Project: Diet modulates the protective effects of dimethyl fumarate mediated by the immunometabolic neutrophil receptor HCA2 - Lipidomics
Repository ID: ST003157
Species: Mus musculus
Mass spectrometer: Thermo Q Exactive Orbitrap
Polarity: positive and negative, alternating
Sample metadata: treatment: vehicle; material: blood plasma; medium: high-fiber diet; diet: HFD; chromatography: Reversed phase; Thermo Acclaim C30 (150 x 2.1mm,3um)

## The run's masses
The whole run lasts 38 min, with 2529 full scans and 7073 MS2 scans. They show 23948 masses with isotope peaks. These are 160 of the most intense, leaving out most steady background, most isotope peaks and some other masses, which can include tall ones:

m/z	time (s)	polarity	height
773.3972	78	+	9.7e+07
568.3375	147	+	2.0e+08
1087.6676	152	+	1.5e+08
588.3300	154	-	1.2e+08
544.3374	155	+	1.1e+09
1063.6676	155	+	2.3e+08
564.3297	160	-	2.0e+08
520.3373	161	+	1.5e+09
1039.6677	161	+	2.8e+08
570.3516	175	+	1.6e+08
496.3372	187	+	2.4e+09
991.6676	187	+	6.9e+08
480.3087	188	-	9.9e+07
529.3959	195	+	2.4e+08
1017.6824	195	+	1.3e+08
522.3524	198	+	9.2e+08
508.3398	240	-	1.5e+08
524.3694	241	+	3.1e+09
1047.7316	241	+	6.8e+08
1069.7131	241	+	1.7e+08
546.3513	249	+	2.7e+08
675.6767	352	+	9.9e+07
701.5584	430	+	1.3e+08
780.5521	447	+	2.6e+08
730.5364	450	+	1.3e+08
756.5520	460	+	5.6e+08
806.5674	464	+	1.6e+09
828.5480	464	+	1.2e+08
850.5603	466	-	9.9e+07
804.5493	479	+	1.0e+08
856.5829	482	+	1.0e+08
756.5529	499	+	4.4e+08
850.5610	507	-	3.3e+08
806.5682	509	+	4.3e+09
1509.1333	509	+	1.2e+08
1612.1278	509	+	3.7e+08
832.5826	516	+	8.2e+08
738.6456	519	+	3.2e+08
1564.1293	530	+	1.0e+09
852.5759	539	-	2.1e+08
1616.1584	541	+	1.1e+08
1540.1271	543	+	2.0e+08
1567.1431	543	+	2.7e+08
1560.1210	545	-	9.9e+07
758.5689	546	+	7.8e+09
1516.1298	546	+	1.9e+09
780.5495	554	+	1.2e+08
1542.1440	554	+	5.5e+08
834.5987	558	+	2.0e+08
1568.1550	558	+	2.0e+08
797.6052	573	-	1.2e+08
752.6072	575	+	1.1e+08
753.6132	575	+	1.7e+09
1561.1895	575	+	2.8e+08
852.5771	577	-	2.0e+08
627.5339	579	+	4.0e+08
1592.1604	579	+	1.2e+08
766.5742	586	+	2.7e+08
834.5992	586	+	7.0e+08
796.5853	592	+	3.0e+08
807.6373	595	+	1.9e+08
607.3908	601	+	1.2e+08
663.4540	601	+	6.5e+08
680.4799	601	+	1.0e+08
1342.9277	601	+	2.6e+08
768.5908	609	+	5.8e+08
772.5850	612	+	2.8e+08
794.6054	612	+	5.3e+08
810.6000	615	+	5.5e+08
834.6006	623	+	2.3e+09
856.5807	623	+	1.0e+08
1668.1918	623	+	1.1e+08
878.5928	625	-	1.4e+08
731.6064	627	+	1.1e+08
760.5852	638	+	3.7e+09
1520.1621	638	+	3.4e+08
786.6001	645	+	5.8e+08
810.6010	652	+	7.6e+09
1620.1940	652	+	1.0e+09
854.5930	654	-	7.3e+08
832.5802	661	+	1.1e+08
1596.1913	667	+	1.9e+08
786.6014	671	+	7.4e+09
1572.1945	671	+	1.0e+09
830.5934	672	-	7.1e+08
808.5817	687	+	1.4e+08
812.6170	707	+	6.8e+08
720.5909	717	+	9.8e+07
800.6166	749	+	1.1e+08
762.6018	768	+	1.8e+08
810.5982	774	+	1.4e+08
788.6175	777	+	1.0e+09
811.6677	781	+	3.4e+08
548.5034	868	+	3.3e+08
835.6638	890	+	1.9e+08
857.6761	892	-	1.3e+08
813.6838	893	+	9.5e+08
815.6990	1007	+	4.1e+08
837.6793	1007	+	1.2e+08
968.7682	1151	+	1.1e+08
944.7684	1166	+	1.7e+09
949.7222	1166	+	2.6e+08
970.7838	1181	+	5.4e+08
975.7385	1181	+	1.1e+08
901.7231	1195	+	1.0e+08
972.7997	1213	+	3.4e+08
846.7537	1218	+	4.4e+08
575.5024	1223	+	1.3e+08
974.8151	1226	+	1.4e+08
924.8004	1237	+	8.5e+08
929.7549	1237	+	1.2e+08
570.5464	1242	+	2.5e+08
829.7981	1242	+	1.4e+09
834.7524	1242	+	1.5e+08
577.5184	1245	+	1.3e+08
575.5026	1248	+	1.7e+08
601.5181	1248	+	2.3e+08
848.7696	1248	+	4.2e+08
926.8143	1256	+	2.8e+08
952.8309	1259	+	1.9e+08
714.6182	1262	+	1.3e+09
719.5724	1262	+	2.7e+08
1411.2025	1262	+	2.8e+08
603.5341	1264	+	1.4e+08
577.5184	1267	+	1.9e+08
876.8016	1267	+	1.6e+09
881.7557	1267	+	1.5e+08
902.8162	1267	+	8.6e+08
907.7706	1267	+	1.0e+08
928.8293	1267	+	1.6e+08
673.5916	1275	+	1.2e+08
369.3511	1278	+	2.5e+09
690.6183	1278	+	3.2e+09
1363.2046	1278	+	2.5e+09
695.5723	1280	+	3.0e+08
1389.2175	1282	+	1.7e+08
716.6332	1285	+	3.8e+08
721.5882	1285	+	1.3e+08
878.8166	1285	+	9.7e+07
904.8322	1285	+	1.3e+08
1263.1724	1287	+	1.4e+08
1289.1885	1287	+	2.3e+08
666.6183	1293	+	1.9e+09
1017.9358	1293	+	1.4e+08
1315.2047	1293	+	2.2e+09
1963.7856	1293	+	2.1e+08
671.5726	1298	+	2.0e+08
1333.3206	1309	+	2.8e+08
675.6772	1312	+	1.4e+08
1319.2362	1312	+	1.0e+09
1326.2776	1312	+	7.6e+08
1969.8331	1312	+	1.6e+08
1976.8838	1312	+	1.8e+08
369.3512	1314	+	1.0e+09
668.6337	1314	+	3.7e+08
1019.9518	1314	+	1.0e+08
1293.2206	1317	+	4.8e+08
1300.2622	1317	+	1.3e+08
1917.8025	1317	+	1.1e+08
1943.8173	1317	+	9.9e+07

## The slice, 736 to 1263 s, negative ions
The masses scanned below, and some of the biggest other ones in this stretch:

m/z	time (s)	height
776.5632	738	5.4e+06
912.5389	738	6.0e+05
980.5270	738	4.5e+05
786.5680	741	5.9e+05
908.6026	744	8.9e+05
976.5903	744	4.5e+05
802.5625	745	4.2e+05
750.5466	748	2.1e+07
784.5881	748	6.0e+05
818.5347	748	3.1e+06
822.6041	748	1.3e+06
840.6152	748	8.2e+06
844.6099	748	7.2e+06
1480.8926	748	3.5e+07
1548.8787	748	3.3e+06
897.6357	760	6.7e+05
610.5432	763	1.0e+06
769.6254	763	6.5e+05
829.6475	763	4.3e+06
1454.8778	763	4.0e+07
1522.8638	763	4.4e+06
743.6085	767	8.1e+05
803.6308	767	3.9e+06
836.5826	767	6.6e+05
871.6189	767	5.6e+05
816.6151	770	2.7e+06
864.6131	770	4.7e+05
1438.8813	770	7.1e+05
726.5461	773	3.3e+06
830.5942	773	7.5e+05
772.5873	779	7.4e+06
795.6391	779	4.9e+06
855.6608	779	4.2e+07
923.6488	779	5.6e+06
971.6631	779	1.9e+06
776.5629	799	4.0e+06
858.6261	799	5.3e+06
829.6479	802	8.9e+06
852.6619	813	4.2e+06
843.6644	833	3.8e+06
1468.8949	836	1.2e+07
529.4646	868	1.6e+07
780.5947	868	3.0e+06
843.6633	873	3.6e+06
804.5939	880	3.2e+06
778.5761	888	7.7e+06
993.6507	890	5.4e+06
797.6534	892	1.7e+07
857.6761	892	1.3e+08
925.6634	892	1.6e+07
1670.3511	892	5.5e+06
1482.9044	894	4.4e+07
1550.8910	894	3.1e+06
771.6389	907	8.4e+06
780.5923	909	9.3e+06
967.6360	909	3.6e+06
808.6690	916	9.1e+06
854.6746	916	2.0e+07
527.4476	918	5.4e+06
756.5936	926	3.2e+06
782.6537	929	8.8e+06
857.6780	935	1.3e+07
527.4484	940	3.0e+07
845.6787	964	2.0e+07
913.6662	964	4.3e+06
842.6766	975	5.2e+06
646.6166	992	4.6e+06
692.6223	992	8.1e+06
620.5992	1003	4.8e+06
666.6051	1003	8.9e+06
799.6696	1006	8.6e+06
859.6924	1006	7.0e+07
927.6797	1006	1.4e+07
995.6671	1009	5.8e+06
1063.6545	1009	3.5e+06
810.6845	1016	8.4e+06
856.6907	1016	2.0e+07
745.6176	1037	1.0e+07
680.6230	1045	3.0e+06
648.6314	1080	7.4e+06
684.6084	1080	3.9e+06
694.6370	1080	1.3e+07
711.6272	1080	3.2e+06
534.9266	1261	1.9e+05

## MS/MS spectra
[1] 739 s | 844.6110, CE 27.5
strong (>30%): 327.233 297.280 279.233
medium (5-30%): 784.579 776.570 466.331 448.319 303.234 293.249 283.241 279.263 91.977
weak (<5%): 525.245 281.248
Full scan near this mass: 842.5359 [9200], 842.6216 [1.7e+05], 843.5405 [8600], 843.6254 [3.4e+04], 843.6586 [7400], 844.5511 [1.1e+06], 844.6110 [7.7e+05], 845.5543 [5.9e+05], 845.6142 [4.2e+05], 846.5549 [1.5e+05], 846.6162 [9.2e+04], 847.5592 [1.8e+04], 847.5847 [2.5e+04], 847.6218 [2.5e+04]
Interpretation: Best ion formula, uncertain: C46H87NO10P-. The spectrum may be mixed.
Fragment ions:
- 466.331 C23H49NO6P-
- 303.234 C20H31O2-
- 297.280 C19H37O2-
- 293.249 C19H33O2-
- 281.248 C18H33O2-
- 279.233 C18H31O2-

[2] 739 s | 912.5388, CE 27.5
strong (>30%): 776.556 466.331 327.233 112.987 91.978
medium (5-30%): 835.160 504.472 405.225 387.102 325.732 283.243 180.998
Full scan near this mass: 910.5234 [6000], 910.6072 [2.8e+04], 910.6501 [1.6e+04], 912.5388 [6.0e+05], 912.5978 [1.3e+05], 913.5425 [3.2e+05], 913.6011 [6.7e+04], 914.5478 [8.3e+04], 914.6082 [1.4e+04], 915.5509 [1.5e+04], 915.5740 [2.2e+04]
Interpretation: Likely the lipid PC 42:11;O (C50H78NO9P, [M+HCOO]-). Estimated probability 0.86.
Fragment ions:
- 283.243 C21H31-
- 180.998 C4H5O8-
- 112.987 C4HO4-

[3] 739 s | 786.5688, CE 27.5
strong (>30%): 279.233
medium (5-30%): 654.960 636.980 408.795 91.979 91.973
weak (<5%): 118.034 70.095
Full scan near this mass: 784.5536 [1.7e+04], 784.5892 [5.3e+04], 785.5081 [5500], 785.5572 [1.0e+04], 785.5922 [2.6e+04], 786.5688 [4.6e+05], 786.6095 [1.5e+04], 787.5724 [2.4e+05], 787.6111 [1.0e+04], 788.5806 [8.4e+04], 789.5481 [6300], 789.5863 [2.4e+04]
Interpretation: A weak lead: PC O-34:3, C42H80NO7P, [M+HCOO]-. A better scan would help confirm this. Estimated probability 0.53.
Fragment ions:
- 279.233 C18H31O2-

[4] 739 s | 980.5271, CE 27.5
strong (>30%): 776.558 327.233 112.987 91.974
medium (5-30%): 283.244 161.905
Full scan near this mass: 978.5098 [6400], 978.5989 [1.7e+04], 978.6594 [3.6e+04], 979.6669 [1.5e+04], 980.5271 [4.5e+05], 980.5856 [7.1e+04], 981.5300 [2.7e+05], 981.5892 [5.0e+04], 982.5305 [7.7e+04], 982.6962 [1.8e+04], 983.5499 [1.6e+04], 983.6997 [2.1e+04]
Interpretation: Elutes with scan 2, and the two masses fit one molecule, C50H78NO9P, as [M+HCOO]- there and [M+HCOO+HCOONa]- here. So this ion is probably C52H80NNaO13P-.
Fragment ions:
- 283.244 C21H31-

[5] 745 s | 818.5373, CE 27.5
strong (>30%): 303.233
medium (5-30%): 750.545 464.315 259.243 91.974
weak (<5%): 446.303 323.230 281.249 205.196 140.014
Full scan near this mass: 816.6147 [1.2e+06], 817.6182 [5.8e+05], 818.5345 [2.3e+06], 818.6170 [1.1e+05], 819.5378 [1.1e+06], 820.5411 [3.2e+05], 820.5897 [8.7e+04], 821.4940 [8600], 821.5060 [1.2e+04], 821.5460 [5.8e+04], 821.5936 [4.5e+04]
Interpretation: A weak lead: PE O-38:5, C43H78NO7P, [M-H+HCOONa]-. Another ion of the same compound would help confirm this. Estimated probability 0.62.

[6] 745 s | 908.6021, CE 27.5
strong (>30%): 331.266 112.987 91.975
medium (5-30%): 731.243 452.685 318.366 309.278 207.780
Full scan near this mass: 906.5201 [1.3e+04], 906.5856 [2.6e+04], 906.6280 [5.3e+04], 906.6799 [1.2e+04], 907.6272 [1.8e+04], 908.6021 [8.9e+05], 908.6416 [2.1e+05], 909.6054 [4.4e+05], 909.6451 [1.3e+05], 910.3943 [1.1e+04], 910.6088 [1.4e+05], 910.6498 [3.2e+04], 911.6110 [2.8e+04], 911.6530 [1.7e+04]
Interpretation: Best ion formula, uncertain: C50H87NO11P-. A better scan would help confirm this. Estimated probability 0.69.
Fragment ions:
- 331.266 C22H35O2-
- 309.278 C20H37O2-
- 112.987 C4HO4-

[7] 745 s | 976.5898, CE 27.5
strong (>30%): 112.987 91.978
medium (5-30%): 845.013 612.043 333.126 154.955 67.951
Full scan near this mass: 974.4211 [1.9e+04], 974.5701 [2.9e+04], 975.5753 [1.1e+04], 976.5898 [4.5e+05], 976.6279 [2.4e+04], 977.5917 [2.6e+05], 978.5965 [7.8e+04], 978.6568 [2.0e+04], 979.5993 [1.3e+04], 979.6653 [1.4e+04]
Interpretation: Best ion formula, uncertain: C51H88NNaO13P-. Another ion of the same compound would help confirm this. Estimated probability 0.61.

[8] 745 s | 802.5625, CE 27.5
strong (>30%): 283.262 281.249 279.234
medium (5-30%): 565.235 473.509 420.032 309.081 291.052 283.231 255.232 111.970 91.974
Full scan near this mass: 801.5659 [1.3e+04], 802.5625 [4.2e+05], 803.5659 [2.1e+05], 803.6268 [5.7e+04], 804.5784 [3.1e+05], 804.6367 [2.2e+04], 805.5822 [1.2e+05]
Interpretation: Likely formula C42H80NO8P ([M+HCOO]-, ion C43H81NO10P-). Estimated probability 0.77.
Fragment ions:
- 473.509 C34H65-
- 281.249 C18H33O2-
- 279.234 C18H31O2-
- 255.232 C16H31O2-

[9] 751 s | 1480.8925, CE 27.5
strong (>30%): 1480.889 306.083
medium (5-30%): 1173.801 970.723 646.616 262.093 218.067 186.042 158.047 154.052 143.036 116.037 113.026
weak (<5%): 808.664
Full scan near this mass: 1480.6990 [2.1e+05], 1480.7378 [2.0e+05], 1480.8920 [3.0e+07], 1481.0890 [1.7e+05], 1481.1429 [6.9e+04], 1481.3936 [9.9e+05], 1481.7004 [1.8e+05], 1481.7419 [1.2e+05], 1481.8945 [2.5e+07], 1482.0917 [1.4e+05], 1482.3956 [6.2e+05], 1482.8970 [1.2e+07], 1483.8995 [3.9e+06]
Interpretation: Best ion formula, uncertain: C73H130N3O27-. Estimated probability 0.83.
Fragment ions:
- 1480.889 C73H130N3O27- (precursor)
- 306.083 C11H16NO9-
- 262.093 C10H16NO7-
- 218.067 C8H12NO6-
- 186.042 C7H8NO5-
- 158.047 C6H8NO4-
- 154.052 C7H8NO3-
- 143.036 C6H7O4-
- 116.037 C4H6NO3-
- 113.026 C5H5O3-

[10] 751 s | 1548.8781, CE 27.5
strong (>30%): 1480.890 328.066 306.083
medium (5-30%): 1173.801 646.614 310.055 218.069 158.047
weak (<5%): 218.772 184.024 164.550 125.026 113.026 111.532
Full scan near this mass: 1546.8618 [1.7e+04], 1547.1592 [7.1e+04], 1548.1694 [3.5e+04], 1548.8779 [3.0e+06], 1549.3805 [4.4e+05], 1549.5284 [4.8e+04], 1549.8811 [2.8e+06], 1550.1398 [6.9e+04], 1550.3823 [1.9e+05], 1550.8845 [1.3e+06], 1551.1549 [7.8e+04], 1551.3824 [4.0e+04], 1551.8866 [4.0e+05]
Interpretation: Likely formula C73H131N3O27 ([M-H+HCOONa]-, ion C74H131N3NaO29-). Another ion of the same compound would help confirm this. Estimated probability 0.78.
Fragment ions:
- 184.024 C5H7NNaO5-
- 158.047 C6H8NO4-

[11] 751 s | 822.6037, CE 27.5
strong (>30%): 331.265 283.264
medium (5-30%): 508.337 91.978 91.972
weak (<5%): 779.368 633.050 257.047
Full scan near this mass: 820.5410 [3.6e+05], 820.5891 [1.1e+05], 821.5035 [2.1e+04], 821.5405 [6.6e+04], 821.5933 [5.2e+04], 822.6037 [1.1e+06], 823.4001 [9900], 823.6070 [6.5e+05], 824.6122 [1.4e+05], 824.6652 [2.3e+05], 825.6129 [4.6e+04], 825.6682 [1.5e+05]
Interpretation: Likely the lipid PE 42:4 (C47H86NO8P, [M-H]-). Estimated probability 0.83.
Fragment ions:
- 331.265 C22H35O2-
- 283.264 C18H35O2-

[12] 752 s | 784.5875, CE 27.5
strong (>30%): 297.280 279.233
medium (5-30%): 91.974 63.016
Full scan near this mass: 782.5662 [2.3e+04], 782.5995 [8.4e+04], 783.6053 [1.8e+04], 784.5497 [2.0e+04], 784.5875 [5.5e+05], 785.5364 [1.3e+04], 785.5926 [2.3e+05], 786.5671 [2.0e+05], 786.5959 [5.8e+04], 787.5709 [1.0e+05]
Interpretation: Likely formula C44H84NO8P ([M-H]-, ion C44H83NO8P-). Estimated probability 0.86.
Fragment ions:
- 297.280 C19H37O2-
- 279.233 C18H31O2-

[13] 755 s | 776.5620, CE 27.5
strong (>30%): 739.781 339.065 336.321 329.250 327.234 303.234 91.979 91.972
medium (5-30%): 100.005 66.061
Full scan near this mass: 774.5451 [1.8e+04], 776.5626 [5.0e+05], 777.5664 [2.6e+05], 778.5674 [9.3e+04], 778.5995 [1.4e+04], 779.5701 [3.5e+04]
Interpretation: Composition C45H79NO7P-; not identified further. A better scan would help confirm this. Some main peaks are unassigned, so the spectrum may be mixed.

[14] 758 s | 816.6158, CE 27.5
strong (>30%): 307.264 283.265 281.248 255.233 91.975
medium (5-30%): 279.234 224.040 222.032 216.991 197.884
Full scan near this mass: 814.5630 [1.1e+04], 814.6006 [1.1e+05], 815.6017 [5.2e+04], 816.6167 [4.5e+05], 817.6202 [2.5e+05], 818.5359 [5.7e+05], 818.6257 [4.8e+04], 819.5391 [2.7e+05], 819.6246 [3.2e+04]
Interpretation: Likely formula C44H86NO7P ([M+HCOO]-, ion C45H87NO9P-). A better scan would help confirm this. Estimated probability 0.89.
Fragment ions:
- 307.264 C20H35O2-
- 283.265 C18H35O2-
- 281.248 C18H33O2-
- 279.234 C18H31O2-
- 255.233 C16H31O2-
- 222.032 C10H9NO3P-
- 216.991 C7H6O6P-

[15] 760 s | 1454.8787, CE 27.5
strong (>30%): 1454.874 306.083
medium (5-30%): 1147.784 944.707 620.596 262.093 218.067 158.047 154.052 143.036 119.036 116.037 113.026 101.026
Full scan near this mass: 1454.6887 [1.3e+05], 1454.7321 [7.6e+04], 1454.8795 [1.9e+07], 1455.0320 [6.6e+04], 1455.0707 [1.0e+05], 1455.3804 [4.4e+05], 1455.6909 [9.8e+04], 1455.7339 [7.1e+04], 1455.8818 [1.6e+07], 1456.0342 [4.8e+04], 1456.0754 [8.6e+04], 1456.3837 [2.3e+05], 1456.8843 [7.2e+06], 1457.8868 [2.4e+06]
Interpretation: Tentatively CCCCCCCCCCCCCC=CC(O)C(COC1OC(CO)C(OC2OC(CO)C(OC3OC(CO)C(O)C(O)C3NC(C)=O)C(OC3(C(=O)O)CC(O)C(NC(=O)CO)C(C(O)C(O)CO)O3)C2O)C(O)C1O)NC(=O)CCCCCCCCCCCCCCCCCCCCC or a related isomer (C71H129N3O27, [M-H]-). Estimated probability 0.52.
Chance of each structure for C71H129N3O27 [M-H]-:
- CCCCCCCCCCCCCC=CC(O)C(COC1OC(CO)C(OC2OC(CO)C(OC3OC(CO)C(O)C(O)C3NC(C)=O)C(OC3(C(=O)O)CC(O)C(NC(=O)CO)C(C(O)C(O)CO)O3)C2O)C(O)C1O)NC(=O)CCCCCCCCCCCCCCCCCCCCC, p=16%
- other, p=84%
Fragment ions:
- 1454.874 C71H128N3O27- (precursor)
- 306.083 C11H16NO9-
- 262.093 C10H16NO7-
- 218.067 C8H12NO6-
- 158.047 C6H8NO4-
- 154.052 C7H8NO3-
- 143.036 C6H7O4-
- 119.036 C4H7O4-
- 116.037 C4H6NO3-
- 113.026 C5H5O3-
- 101.026 C4H5O3-

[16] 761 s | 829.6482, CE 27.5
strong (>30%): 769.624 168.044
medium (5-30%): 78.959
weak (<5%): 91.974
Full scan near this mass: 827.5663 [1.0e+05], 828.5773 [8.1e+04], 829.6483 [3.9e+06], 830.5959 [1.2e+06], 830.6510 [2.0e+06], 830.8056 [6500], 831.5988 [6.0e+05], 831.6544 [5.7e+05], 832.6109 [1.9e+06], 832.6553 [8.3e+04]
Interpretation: Level 3: SM 40:2;O2 | C45H89N2O6P | [M+HCOO]-.
Fragment ions:
- 769.624 C44H86N2O6P- loss of C2H4O2
- 168.044 C4H11NO4P-
- 78.959 O3P-

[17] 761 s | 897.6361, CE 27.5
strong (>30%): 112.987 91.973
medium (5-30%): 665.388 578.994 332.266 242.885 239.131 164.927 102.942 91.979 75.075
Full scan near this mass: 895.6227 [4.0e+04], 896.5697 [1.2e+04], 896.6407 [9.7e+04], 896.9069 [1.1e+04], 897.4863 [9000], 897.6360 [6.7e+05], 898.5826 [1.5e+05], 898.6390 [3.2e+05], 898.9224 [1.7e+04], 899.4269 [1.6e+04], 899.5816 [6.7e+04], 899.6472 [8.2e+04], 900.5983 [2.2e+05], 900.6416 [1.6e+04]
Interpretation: Comes out with scan 16, and the two masses fit one molecule, C45H89N2O6P, as [M+HCOO]- there and [M+HCOO+HCOONa]- here. That would make the ion C47H91N2NaO10P-.

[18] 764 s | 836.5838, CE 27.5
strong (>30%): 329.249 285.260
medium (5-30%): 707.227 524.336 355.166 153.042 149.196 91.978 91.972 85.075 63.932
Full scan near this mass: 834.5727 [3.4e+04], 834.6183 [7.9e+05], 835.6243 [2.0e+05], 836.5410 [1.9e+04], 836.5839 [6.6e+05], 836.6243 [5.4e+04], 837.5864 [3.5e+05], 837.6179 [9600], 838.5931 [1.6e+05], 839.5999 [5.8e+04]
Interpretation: Likely formula C46H82NO7P ([M+HCOO]-, ion C47H83NO9P-). Estimated probability 0.76. Class: Glycerophospholipids.
Fragment ions:
- 524.336 C25H51NO8P-
- 329.249 C22H33O2-
- 285.260 C21H33-
- 153.042 C4H9O6-

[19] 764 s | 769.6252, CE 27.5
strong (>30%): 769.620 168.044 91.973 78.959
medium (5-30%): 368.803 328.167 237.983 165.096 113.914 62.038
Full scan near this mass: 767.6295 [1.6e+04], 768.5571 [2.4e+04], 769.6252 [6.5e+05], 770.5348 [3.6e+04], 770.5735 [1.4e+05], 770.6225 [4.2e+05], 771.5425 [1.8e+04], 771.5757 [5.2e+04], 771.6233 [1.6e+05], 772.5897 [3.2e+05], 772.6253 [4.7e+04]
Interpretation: Elutes with scan 16, whose fragments include this mass, so it may be a piece formed before the scan. From this scan alone: A weak lead: SM 39:2;O2, C44H87N2O6P, [M-H]-. Estimated probability 0.61.
Fragment ions:
- 769.620 C44H86N2O6P- (precursor)
- 168.044 C4H11NO4P-
- 78.959 O3P-

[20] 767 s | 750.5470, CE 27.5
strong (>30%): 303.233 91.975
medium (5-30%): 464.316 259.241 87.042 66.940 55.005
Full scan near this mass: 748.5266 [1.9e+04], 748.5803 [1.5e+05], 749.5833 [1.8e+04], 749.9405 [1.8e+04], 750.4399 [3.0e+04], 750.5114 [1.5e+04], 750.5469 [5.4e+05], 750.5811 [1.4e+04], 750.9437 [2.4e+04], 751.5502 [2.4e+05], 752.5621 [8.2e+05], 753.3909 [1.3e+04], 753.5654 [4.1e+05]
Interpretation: This mass peaks at the same time as that of scan 5, and together they fit one molecule, C43H78NO7P, as [M-H+HCOONa]- there and [M-H]- here. That would make the ion C43H77NO7P-.
Fragment ions:
- 464.316 C23H47NO6P-
- 303.233 C20H31O2-

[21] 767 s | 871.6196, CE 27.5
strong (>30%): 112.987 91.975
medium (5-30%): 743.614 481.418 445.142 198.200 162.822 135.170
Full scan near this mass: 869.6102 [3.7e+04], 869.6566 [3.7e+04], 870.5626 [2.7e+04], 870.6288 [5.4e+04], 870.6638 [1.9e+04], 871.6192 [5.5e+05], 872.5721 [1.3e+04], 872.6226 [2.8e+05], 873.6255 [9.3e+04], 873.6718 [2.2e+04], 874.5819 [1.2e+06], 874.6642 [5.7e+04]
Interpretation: Best ion formula, uncertain: C48H89NO10P-.

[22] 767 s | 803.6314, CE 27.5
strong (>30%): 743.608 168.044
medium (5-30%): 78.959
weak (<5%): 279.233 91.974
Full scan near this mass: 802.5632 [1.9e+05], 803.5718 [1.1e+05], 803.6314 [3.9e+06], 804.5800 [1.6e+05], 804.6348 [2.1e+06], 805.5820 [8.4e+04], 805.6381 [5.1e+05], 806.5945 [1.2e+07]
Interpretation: sphingomyelin; SM 38:1;O2; C43H87N2O6P; [M+HCOO]-.
Fragment ions:
- 743.608 C42H84N2O6P- loss of C2H4O2
- 168.044 C4H11NO4P-
- 78.959 O3P-

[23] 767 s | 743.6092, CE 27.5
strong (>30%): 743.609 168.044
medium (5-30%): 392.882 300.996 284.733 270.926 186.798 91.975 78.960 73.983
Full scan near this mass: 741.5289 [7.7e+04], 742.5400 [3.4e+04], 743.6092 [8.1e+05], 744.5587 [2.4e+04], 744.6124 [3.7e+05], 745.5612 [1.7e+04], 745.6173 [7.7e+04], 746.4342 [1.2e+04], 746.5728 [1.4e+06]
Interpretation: Elutes with scan 22, which has this ion among its fragments, so it may be a piece formed before the scan. Going by this scan only: A weak lead: SM 37:1;O2, C42H85N2O6P, [M-H]-. Estimated probability 0.55.
Fragment ions:
- 743.609 C42H84N2O6P- (precursor)
- 168.044 C4H11NO4P-
- 78.960 O3P-

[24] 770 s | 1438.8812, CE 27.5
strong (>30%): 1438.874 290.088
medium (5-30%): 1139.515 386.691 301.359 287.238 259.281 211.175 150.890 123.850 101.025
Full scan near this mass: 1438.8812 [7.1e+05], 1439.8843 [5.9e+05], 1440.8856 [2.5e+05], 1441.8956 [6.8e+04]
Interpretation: Best ion formula, uncertain: C71H128N3O26-.

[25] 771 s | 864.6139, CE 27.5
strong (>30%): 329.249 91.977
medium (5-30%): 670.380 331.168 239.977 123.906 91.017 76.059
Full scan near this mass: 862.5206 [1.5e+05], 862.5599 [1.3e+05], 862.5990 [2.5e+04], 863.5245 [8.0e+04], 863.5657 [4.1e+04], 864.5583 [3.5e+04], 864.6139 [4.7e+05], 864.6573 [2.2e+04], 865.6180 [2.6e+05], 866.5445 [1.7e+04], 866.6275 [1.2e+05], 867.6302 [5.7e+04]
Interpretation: Likely the lipid PC O-40:6 (C48H86NO7P, [M+HCOO]-).

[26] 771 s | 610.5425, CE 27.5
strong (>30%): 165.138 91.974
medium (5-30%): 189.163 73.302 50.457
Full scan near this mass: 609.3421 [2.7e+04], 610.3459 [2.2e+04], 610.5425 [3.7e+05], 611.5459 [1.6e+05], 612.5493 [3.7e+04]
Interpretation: Best ion formula, uncertain: C37H72NO5-. A better scan would help confirm this. Some main peaks are unassigned, so the spectrum may be mixed.

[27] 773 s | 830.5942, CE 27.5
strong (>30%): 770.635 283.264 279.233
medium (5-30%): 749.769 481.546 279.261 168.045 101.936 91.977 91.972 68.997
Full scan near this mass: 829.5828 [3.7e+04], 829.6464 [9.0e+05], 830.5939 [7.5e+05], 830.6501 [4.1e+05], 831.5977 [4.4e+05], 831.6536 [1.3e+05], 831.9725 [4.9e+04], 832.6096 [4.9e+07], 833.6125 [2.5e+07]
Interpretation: Likely formula C44H84NO8P ([M+HCOO]-, ion C45H85NO10P-). A better scan would help confirm this. Estimated probability 0.91.
Fragment ions:
- 283.264 C18H35O2-
- 279.233 C18H31O2-

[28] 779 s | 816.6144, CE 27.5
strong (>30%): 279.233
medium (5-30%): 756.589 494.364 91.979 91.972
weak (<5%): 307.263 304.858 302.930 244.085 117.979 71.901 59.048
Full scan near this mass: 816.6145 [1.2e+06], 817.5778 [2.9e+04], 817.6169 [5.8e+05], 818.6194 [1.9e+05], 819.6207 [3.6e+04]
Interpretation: Likely formula C44H86NO7P ([M+HCOO]-, ion C45H87NO9P-). Estimated probability 0.95.
Fragment ions:
- 756.589 C43H83NO7P- loss of C2H4O2
- 494.364 C25H53NO6P-
- 279.233 C18H31O2-

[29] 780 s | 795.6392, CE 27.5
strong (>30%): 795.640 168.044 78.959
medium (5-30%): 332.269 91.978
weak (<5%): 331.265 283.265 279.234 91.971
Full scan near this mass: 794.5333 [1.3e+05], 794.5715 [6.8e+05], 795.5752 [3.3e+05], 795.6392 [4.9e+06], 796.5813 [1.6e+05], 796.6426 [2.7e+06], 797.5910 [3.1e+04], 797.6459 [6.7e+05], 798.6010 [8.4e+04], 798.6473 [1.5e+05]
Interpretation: Likely the lipid SM 41:3;O2 (C46H89N2O6P, [M-H]-). Estimated probability 0.86.
Fragment ions:
- 795.640 C46H88N2O6P- (precursor)
- 331.265 C22H35O2-
- 168.044 C4H11NO4P-
- 78.959 O3P-

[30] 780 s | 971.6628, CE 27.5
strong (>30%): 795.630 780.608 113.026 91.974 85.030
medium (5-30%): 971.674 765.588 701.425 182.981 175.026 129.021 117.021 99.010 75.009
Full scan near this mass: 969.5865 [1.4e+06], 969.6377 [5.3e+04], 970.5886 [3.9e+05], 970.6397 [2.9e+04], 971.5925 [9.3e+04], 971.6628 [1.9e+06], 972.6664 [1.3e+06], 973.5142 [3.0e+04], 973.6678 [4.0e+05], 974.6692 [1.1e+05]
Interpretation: Neutral losses: C6H8O6 to 795.630. Small ions: 113.026 C5H5O3-, 99.010 C4H3O3-, 85.030 C4H5O2-, 75.009 C2H3O3-. Formula: undetermined. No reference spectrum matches.

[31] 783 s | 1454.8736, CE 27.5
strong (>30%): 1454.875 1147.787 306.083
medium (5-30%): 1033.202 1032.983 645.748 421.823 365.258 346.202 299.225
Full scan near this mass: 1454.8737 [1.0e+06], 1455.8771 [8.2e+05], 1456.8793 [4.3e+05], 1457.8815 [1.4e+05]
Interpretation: Tentatively CCCCCCCCCCCCCC=CC(O)C(COC1OC(CO)C(OC2OC(CO)C(OC3OC(CO)C(O)C(O)C3NC(C)=O)C(OC3(C(=O)O)CC(O)C(NC(=O)CO)C(C(O)C(O)CO)O3)C2O)C(O)C1O)NC(=O)CCCCCCCCCCCCCCCCCCCCC or a related isomer (C71H129N3O27, [M-H]-). Estimated probability 0.51. Class: Sphingolipids. A better scan would help confirm this.
Chance of each structure for C71H129N3O27 [M-H]-:
- CCCCCCCCCCCCCC=CC(O)C(COC1OC(CO)C(OC2OC(CO)C(OC3OC(CO)C(O)C(O)C3NC(C)=O)C(OC3(C(=O)O)CC(O)C(NC(=O)CO)C(C(O)C(O)CO)O3)C2O)C(O)C1O)NC(=O)CCCCCCCCCCCCCCCCCCCCC, p=12%
- other, p=88%
Fragment ions:
- 1454.875 C71H128N3O27- (precursor)
- 306.083 C11H16NO9-
- 299.225 C17H31O4-

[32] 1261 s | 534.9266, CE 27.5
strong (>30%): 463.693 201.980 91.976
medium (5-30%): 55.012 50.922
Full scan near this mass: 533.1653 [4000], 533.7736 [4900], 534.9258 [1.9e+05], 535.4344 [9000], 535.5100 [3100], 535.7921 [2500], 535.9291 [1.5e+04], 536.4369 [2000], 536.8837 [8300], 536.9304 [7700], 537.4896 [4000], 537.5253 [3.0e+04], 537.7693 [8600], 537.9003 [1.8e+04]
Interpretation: Likely inorganic or metal-containing ion. Estimated probability 0.65.

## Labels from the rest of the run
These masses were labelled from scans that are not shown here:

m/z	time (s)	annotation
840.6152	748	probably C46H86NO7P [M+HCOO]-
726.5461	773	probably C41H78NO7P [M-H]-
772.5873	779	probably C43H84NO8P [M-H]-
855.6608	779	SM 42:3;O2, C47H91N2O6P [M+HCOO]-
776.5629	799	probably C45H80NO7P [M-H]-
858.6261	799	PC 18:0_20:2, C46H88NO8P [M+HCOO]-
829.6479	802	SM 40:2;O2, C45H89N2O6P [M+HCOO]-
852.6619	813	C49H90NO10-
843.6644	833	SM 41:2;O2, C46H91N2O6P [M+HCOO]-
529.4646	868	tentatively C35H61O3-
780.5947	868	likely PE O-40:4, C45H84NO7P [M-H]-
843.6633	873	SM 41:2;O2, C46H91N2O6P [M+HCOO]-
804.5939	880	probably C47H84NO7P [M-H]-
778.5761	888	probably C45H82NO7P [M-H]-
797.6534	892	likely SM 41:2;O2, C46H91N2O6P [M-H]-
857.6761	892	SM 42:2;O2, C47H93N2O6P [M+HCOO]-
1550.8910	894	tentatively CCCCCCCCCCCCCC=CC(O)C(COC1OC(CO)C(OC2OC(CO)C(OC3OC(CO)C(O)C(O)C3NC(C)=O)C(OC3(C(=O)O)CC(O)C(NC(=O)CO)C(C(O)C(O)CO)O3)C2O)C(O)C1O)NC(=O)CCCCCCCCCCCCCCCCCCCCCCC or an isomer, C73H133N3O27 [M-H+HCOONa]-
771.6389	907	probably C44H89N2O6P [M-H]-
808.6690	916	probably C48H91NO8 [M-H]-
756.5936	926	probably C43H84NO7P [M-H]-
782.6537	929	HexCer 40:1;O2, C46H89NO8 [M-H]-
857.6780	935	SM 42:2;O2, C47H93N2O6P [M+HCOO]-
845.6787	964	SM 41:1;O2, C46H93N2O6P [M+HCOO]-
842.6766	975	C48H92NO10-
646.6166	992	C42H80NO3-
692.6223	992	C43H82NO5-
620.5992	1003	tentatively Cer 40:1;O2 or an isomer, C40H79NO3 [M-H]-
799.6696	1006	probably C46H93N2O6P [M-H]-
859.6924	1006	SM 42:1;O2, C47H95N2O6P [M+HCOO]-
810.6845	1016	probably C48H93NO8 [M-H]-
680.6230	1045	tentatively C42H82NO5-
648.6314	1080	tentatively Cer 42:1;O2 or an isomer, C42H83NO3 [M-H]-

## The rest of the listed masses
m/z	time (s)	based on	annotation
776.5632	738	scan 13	probably C45H79NO7P- (the spectrum may be mixed)
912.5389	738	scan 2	likely PC 42:11;O, C50H78NO9P [M+HCOO]-
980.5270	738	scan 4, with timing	probably [M+HCOO+HCOONa]- of the molecule that gives 912.5389 (likely PC 42:11;O)
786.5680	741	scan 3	tentatively PC O-34:3, C42H80NO7P [M+HCOO]-
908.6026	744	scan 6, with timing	tentatively C50H87NO11P-, though it may just be [M+HCOO+HCOONa]- of the molecule that gives 840.6152 (C46H86NO7P)
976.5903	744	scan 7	tentatively C51H88NNaO13P-
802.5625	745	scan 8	probably C42H80NO8P [M+HCOO]-
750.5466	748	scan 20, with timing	probably [M-H]- of the molecule that gives 818.5347 (tentatively PE O-38:5)
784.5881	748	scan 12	probably C44H84NO8P [M-H]-
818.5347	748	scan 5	tentatively PE O-38:5, C43H78NO7P [M-H+HCOONa]-
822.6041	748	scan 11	likely PE 42:4, C47H86NO8P [M-H]-
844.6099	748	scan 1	tentatively C46H87NO10P- (the spectrum may be mixed)
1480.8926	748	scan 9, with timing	probably [M-H]- of the molecule that gives 1548.8787 (C73H131N3O27)
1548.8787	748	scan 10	probably C73H131N3O27 [M-H+HCOONa]-
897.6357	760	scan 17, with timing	probably [M+HCOO+HCOONa]- of the molecule that gives 829.6475 (SM 40:2;O2)
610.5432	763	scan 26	tentatively C37H72NO5- (the spectrum may be mixed)
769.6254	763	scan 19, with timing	tentatively SM 39:2;O2, C44H87N2O6P [M-H]-, though it may just be an in-source fragment of the molecule that gives 829.6475 (SM 40:2;O2)
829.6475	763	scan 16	SM 40:2;O2, C45H89N2O6P [M+HCOO]-
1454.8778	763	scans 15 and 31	tentatively CCCCCCCCCCCCCC=CC(O)C(COC1OC(CO)C(OC2OC(CO)C(OC3OC(CO)C(O)C(O)C3NC(C)=O)C(OC3(C(=O)O)CC(O)C(NC(=O)CO)C(C(O)C(O)CO)O3)C2O)C(O)C1O)NC(=O)CCCCCCCCCCCCCCCCCCCCC or an isomer, C71H129N3O27 [M-H]-
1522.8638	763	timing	probably [M-H+HCOONa]- of the molecule that gives 1454.8778 (C71H129N3O27)
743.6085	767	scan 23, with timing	tentatively SM 37:1;O2, C42H85N2O6P [M-H]-, though it may just be an in-source fragment of the molecule that gives 803.6308 (SM 38:1;O2)
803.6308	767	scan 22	SM 38:1;O2, C43H87N2O6P [M+HCOO]-
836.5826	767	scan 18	probably C46H82NO7P [M+HCOO]-
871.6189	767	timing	probably [M+HCOO+HCOONa]- of the molecule that gives 803.6308 (SM 38:1;O2)
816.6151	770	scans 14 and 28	probably C44H86NO7P [M+HCOO]-
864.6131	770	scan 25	likely PC O-40:6, C48H86NO7P [M+HCOO]-
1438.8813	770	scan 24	tentatively C71H128N3O26-
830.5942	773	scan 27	probably C44H84NO8P [M+HCOO]-
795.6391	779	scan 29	likely SM 41:3;O2, C46H89N2O6P [M-H]-
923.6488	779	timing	probably [M+HCOO+HCOONa]- of the molecule that gives 855.6608 (SM 42:3;O2)
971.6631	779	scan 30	unassigned
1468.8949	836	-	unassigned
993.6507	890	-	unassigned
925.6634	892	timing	probably [M+HCOO+HCOONa]- of the molecule that gives 857.6761 (SM 42:2;O2)
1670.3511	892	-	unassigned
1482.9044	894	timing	probably [M-H]- of the molecule that gives 1550.8910 (C73H133N3O27)
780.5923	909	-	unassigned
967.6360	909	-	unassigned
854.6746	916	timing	probably [M+HCOO]- of the molecule that gives 808.6690 (C48H91NO8)
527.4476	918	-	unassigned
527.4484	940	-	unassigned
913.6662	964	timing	probably [M+HCOO+HCOONa]- of the molecule that gives 845.6787 (SM 41:1;O2)
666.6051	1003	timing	probably [M+HCOO]- of the molecule that gives 620.5992 (tentatively Cer 40:1;O2 or an isomer)
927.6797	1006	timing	probably [M+HCOO+HCOONa]- of the molecule that gives 859.6924 (SM 42:1;O2)
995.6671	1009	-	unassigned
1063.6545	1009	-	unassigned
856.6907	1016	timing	probably [M+HCOO]- of the molecule that gives 810.6845 (C48H93NO8)
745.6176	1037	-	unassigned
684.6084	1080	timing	probably [M+Cl]- of the molecule that gives 648.6314 (tentatively Cer 42:1;O2 or an isomer)
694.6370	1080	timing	probably [M+HCOO]- of the molecule that gives 648.6314 (tentatively Cer 42:1;O2 or an isomer)
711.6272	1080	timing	probably [M+NO3]- of the molecule that gives 648.6314 (tentatively Cer 42:1;O2 or an isomer)
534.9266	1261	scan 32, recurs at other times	probably an inorganic or metal-containing ion (perhaps background, or a peak's tail)

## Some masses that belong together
- At 738 s, 2 masses probably come from one molecule, likely PC 42:11;O (C50H78NO9P): 912.5389 [M+HCOO]- and 980.5270 [M+HCOO+HCOONa]-.
- At 748 s, 2 masses probably come from one molecule, tentatively PE O-38:5 (C43H78NO7P): 818.5347 [M-H+HCOONa]- and 750.5466 [M-H]-.
- At 748 s, 2 masses probably come from one molecule, C73H131N3O27: 1548.8787 [M-H+HCOONa]- and 1480.8926 [M-H]-.
- At 763 s, 2 masses probably come from one molecule, SM 40:2;O2 (C45H89N2O6P): 829.6475 [M+HCOO]- and 897.6357 [M+HCOO+HCOONa]-.
- At 763 s, 2 masses probably come from one molecule, tentatively CCCCCCCCCCCCCC=CC(O)C(COC1OC(CO)C(OC2OC(CO)C(OC3OC(CO)C(O)C(O)C3NC(C)=O)C(OC3(C(=O)O)CC(O)C(NC(=O)CO)C(C(O)C(O)CO)O3)C2O)C(O)C1O)NC(=O)CCCCCCCCCCCCCCCCCCCCC or an isomer (C71H129N3O27): 1454.8778 [M-H]- and 1522.8638 [M-H+HCOONa]-.
- At 767 s, 2 masses probably come from one molecule, SM 38:1;O2 (C43H87N2O6P): 803.6308 [M+HCOO]- and 871.6189 [M+HCOO+HCOONa]-.
- At 779 s, 2 masses probably come from one molecule, SM 42:3;O2 (C47H91N2O6P): 855.6608 [M+HCOO]- and 923.6488 [M+HCOO+HCOONa]-.
- At 892 s, 2 masses probably come from one molecule, SM 42:2;O2 (C47H93N2O6P): 857.6761 [M+HCOO]- and 925.6634 [M+HCOO+HCOONa]-.
- At 894 s, 2 masses probably come from one molecule, tentatively CCCCCCCCCCCCCC=CC(O)C(COC1OC(CO)C(OC2OC(CO)C(OC3OC(CO)C(O)C(O)C3NC(C)=O)C(OC3(C(=O)O)CC(O)C(NC(=O)CO)C(C(O)C(O)CO)O3)C2O)C(O)C1O)NC(=O)CCCCCCCCCCCCCCCCCCCCCCC or an isomer (C73H133N3O27): 1550.8910 [M-H+HCOONa]- and 1482.9044 [M-H]-.
- At 916 s, 2 masses probably come from one molecule, C48H91NO8: 808.6690 [M-H]- and 854.6746 [M+HCOO]-.
- At 964 s, 2 masses probably come from one molecule, SM 41:1;O2 (C46H93N2O6P): 845.6787 [M+HCOO]- and 913.6662 [M+HCOO+HCOONa]-.
- At 1003 s, 2 masses probably come from one molecule, tentatively Cer 40:1;O2 or an isomer (C40H79NO3): 620.5992 [M-H]- and 666.6051 [M+HCOO]-.
- At 1006 s, 2 masses probably come from one molecule, SM 42:1;O2 (C47H95N2O6P): 859.6924 [M+HCOO]- and 927.6797 [M+HCOO+HCOONa]-.
- At 1016 s, 2 masses probably come from one molecule, C48H93NO8: 810.6845 [M-H]- and 856.6907 [M+HCOO]-.
- At 1080 s, 4 masses probably come from one molecule, tentatively Cer 42:1;O2 or an isomer (C42H83NO3): 648.6314 [M-H]-, 694.6370 [M+HCOO]-, 684.6084 [M+Cl]- and 711.6272 [M+NO3]-.